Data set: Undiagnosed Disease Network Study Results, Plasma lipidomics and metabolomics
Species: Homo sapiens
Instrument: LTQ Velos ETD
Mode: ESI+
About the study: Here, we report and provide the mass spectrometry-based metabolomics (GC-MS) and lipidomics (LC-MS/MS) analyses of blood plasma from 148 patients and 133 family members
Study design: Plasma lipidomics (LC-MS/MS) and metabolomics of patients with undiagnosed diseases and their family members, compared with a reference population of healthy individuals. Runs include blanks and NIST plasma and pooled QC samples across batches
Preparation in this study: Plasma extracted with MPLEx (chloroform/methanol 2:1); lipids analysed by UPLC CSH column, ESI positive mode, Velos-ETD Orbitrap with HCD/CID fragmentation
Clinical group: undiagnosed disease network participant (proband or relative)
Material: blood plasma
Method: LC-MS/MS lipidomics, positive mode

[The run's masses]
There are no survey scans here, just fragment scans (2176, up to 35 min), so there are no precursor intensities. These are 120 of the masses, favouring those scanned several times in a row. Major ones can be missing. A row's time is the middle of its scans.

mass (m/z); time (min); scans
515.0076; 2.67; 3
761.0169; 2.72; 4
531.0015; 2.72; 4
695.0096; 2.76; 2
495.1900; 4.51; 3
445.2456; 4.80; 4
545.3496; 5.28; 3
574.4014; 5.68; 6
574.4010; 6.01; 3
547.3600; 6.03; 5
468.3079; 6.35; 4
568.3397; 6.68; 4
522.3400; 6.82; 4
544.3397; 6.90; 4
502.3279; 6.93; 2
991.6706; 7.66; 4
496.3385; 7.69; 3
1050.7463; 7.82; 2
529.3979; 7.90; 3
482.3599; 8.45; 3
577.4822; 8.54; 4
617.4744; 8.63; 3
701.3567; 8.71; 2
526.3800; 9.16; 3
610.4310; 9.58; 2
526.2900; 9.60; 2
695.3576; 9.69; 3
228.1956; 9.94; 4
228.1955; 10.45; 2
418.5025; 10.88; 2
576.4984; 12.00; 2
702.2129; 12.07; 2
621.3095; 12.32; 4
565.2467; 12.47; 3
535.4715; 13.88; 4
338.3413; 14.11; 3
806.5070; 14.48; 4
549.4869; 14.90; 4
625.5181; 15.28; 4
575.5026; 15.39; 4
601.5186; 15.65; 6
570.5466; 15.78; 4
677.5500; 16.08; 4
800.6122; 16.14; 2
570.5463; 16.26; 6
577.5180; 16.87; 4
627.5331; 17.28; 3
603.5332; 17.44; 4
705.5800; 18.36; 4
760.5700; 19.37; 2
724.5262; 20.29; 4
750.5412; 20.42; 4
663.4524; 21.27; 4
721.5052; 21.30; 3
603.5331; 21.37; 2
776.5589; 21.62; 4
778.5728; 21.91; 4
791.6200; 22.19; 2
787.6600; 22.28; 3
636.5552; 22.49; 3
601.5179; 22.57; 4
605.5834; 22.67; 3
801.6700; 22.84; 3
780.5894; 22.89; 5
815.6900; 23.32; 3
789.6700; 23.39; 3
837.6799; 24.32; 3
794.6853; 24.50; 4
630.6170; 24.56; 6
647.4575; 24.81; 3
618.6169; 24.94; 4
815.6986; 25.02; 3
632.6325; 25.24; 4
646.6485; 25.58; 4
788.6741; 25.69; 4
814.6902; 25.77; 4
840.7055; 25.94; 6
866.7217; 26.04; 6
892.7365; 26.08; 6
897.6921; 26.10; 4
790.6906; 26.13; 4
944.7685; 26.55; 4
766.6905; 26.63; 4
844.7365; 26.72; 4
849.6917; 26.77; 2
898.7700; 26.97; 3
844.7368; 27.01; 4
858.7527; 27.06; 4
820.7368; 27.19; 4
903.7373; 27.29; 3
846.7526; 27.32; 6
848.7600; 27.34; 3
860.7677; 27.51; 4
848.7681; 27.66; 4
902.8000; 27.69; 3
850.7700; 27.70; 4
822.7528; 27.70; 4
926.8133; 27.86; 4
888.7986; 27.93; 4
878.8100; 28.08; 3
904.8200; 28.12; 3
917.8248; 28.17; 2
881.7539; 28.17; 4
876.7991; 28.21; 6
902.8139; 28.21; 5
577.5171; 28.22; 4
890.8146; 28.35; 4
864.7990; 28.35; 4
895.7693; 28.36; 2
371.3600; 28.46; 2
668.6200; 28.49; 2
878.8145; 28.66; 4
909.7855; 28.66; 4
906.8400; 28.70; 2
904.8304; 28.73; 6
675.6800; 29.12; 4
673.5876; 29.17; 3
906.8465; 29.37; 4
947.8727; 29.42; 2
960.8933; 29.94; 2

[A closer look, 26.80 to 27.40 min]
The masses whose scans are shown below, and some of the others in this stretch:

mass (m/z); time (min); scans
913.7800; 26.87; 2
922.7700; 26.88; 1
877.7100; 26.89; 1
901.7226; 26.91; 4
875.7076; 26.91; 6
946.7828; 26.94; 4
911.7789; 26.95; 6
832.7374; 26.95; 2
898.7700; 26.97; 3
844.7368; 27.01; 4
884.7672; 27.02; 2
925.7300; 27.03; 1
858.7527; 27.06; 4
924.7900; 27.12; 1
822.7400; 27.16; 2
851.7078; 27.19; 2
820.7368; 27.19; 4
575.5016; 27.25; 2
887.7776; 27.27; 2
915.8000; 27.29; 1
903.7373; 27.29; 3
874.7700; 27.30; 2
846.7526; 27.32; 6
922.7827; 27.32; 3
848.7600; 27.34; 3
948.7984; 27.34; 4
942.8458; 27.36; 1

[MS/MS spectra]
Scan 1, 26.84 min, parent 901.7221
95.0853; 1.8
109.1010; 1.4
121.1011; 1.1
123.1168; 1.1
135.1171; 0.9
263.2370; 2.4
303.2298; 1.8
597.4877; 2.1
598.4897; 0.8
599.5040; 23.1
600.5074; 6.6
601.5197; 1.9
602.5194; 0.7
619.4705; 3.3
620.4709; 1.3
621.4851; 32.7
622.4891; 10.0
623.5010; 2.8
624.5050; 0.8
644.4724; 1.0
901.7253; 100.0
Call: Best ion formula, uncertain: C57H98NaO6+.
Peaks:
- 95.0853 C7H11+
- 109.1010 C8H13+
- 263.2370 C18H31O+
- 303.2298 C18H32NaO2+
- 597.4877 C39H65O4+
- 599.5040 C39H67O4+
- 601.5197 C39H69O4+
- 901.7253 precursor

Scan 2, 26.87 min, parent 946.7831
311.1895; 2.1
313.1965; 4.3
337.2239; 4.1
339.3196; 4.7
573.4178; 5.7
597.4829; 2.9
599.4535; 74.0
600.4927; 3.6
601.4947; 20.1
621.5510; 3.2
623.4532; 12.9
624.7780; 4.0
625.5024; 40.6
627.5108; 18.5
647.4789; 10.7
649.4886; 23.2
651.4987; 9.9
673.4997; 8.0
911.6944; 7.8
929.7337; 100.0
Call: Best ion formula, uncertain: C61H104NO6+.

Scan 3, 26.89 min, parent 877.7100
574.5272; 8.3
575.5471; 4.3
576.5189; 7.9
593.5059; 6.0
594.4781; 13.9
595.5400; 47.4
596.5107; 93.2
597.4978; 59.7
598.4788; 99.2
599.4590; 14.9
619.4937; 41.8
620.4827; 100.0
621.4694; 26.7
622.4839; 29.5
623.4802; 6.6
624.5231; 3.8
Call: Best ion formula, uncertain: C55H96NaO6+. What was isolated is the M+2 isotope of that ion.

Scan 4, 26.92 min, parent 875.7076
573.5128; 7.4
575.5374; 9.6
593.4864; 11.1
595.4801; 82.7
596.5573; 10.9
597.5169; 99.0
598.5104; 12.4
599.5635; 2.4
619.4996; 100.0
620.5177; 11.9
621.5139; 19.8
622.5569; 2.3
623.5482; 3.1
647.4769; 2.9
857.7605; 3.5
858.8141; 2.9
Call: The ion is C55H96NaO6+. This scan alone may not settle the call.

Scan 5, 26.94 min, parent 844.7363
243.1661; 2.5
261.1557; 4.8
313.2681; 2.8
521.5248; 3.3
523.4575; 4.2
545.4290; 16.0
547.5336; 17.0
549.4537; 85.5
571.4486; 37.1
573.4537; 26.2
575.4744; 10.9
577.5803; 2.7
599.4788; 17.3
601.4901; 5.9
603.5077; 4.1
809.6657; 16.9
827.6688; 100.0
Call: Best ion formula, uncertain: C53H98NO6+. Some main peaks are unassigned, so the spectrum may be mixed.

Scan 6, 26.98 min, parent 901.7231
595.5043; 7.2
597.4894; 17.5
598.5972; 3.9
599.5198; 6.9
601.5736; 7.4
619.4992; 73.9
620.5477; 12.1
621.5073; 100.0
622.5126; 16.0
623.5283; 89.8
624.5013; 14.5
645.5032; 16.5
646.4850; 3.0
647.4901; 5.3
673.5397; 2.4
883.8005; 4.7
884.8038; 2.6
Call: The ion is C57H98NaO6+. This scan alone may not settle the call.

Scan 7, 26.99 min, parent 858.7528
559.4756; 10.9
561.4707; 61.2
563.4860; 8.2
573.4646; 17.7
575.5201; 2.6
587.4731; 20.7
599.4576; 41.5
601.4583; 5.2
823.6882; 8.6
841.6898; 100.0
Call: The ion is C54H100NO6+. This scan alone may not settle the call. Some main peaks are unassigned, so the spectrum may be mixed.

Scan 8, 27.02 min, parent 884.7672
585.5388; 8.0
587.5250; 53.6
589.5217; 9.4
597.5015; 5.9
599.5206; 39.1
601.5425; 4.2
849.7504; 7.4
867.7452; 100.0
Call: Best ion formula, uncertain: C56H102NO6+.
Peaks:
- 587.5250 C35H71O6+
- 867.7452 C56H99O6+ (loss of NH3)

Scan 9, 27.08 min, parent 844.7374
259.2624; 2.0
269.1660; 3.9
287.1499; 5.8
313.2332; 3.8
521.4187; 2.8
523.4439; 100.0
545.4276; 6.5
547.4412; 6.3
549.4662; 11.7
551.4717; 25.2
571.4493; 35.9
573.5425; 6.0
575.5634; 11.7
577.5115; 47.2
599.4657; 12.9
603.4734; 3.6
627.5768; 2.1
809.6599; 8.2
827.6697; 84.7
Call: Best ion formula, uncertain: C53H98NO6+. Some main peaks are unassigned, so the spectrum may be mixed.

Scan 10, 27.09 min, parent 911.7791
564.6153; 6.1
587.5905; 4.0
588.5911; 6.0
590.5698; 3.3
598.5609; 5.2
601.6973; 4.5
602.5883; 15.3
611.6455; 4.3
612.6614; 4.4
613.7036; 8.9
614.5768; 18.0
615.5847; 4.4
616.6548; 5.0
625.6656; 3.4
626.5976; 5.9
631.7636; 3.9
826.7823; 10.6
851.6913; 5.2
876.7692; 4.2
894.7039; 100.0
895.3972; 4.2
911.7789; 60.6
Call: Best ion formula, uncertain: C57H103N2O6+. This ion alone may not settle the call.

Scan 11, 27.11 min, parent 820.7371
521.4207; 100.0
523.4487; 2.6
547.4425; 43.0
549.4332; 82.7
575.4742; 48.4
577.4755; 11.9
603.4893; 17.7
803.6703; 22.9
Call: The ion is C51H98NO6+. This scan alone may not settle the call. Some main peaks are unassigned, so the spectrum may be mixed.

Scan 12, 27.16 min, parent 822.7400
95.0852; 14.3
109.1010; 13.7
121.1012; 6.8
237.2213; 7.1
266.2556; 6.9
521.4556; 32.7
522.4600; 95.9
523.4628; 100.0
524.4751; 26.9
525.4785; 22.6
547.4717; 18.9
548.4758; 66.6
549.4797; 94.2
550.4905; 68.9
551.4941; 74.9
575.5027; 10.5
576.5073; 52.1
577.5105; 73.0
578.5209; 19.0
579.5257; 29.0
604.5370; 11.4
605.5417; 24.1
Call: Best ion formula, uncertain: C51H98NO6+. What was isolated is the M+2 isotope of that ion.

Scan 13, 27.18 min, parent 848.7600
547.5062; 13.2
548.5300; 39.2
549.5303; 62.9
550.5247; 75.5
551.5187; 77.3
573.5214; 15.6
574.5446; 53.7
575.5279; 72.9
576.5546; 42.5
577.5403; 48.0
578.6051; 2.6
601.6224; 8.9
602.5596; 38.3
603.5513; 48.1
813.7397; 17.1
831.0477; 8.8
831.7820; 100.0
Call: Best ion formula, uncertain: C53H100NO6+. What was isolated is the M+2 isotope of that ion.

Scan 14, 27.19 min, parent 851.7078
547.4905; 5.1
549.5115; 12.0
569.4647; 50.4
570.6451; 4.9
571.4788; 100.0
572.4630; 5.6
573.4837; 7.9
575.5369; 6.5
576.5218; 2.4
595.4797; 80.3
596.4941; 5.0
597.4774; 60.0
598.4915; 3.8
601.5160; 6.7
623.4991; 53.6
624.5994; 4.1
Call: Best ion formula, uncertain: C53H96NaO6+. This scan alone may not settle the call.

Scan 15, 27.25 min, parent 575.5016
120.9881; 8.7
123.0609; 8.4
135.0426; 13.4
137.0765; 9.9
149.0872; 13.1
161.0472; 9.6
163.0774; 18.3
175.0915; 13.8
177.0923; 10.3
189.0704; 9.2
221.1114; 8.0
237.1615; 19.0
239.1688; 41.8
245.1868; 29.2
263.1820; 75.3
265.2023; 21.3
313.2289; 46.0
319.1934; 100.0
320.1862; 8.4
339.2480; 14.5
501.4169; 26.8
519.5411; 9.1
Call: Best ion formula, uncertain: C37H67O4+. This scan alone may not settle the call.

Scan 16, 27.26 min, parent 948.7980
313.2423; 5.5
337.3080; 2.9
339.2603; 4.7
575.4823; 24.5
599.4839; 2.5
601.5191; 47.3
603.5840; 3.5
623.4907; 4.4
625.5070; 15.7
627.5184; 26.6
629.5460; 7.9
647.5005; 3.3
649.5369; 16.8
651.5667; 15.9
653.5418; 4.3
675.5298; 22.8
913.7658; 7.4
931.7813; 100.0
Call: The ion is C61H106NO6+.

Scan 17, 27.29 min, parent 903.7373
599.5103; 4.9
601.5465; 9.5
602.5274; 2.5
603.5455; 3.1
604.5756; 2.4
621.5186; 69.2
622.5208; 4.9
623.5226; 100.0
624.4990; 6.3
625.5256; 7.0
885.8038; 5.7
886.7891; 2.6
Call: Best ion formula, uncertain: C57H100NaO6+.
Peaks:
- 621.5186 C40H70NaO3+

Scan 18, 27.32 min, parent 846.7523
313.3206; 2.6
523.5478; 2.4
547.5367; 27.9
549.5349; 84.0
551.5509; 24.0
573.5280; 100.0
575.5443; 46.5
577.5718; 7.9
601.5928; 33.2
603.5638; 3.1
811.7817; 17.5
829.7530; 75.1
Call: Best ion formula, uncertain: C53H100NO6+.

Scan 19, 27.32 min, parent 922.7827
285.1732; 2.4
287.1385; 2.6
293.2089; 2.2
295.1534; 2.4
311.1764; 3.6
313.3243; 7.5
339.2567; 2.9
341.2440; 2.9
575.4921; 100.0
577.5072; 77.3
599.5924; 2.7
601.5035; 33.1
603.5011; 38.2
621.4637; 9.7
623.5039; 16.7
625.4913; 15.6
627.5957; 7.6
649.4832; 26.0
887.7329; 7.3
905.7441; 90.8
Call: Best ion formula, uncertain: C59H104NO6+. This scan alone may not settle the call.
Peaks:
- 575.4921 C36H65NO4+•
- 577.5072 C36H67NO4+•
- 601.5035 C38H67NO4+•
- 603.5011 C41H65NO2+•
- 623.5039 C41H67O4+

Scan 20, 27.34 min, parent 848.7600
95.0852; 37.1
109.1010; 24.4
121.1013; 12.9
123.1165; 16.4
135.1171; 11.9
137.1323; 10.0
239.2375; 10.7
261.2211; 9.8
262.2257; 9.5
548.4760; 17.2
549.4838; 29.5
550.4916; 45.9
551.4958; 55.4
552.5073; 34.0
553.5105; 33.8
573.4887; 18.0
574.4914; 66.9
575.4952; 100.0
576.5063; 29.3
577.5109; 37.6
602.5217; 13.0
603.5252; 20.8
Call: The ion is C53H100NO6+. What was isolated is the M+2 isotope of that ion.

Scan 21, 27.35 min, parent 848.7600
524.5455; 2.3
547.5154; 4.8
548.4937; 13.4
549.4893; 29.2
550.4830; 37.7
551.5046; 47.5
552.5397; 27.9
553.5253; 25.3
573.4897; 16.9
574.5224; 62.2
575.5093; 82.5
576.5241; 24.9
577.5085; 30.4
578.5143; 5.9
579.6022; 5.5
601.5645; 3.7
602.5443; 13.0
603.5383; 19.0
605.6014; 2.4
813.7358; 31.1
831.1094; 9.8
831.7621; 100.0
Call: Best ion formula, uncertain: C53H100NO6+. What was isolated is the M+2 isotope of that ion.

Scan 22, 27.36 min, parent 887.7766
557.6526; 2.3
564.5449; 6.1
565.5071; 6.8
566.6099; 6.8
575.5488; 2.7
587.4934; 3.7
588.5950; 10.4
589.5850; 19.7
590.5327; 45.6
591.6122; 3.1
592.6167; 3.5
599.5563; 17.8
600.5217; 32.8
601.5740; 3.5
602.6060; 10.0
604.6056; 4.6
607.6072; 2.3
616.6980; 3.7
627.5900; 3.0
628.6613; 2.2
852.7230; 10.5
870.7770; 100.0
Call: Best ion formula, uncertain: C55H103N2O6+. This ion alone may not settle the call.
Peaks:
- 590.5327 C34H72NO6+
- 870.7770 C55H102N2O5+•

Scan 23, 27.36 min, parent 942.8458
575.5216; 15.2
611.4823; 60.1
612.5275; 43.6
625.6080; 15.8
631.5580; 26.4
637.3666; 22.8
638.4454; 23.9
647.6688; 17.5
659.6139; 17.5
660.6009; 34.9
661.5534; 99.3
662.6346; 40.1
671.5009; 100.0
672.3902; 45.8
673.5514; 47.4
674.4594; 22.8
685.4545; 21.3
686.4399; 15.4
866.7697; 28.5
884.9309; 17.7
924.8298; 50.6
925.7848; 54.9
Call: Best ion formula, uncertain: C60H112NO6+.

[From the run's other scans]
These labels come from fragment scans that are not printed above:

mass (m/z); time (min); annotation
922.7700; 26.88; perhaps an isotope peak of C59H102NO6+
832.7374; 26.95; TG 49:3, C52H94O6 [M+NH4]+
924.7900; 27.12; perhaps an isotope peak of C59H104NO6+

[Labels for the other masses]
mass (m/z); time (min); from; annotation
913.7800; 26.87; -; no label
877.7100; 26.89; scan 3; perhaps an isotope peak of C55H96NaO6+
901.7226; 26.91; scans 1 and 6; tentatively C57H98NaO6+
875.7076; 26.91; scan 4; probably C55H96NaO6+
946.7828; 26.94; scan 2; tentatively C61H104NO6+
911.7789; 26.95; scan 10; tentatively C57H103N2O6+
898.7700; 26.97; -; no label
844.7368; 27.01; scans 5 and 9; tentatively C53H98NO6+ (the spectrum may be mixed)
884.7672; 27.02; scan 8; tentatively C56H102NO6+
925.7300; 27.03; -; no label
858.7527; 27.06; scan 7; probably C54H100NO6+ (the spectrum may be mixed)
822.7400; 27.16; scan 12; perhaps an isotope peak of C51H98NO6+
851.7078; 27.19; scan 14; tentatively C53H96NaO6+
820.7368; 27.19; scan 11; probably C51H98NO6+ (the spectrum may be mixed)
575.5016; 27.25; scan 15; tentatively C37H67O4+
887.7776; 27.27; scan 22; tentatively C55H103N2O6+
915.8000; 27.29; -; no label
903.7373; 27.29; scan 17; tentatively C57H100NaO6+
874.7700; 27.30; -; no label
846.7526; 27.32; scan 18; tentatively C53H100NO6+
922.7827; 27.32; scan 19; tentatively C59H104NO6+
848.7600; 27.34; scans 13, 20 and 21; perhaps an isotope peak of C53H100NO6+
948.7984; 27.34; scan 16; probably C61H106NO6+
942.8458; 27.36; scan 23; tentatively C60H112NO6+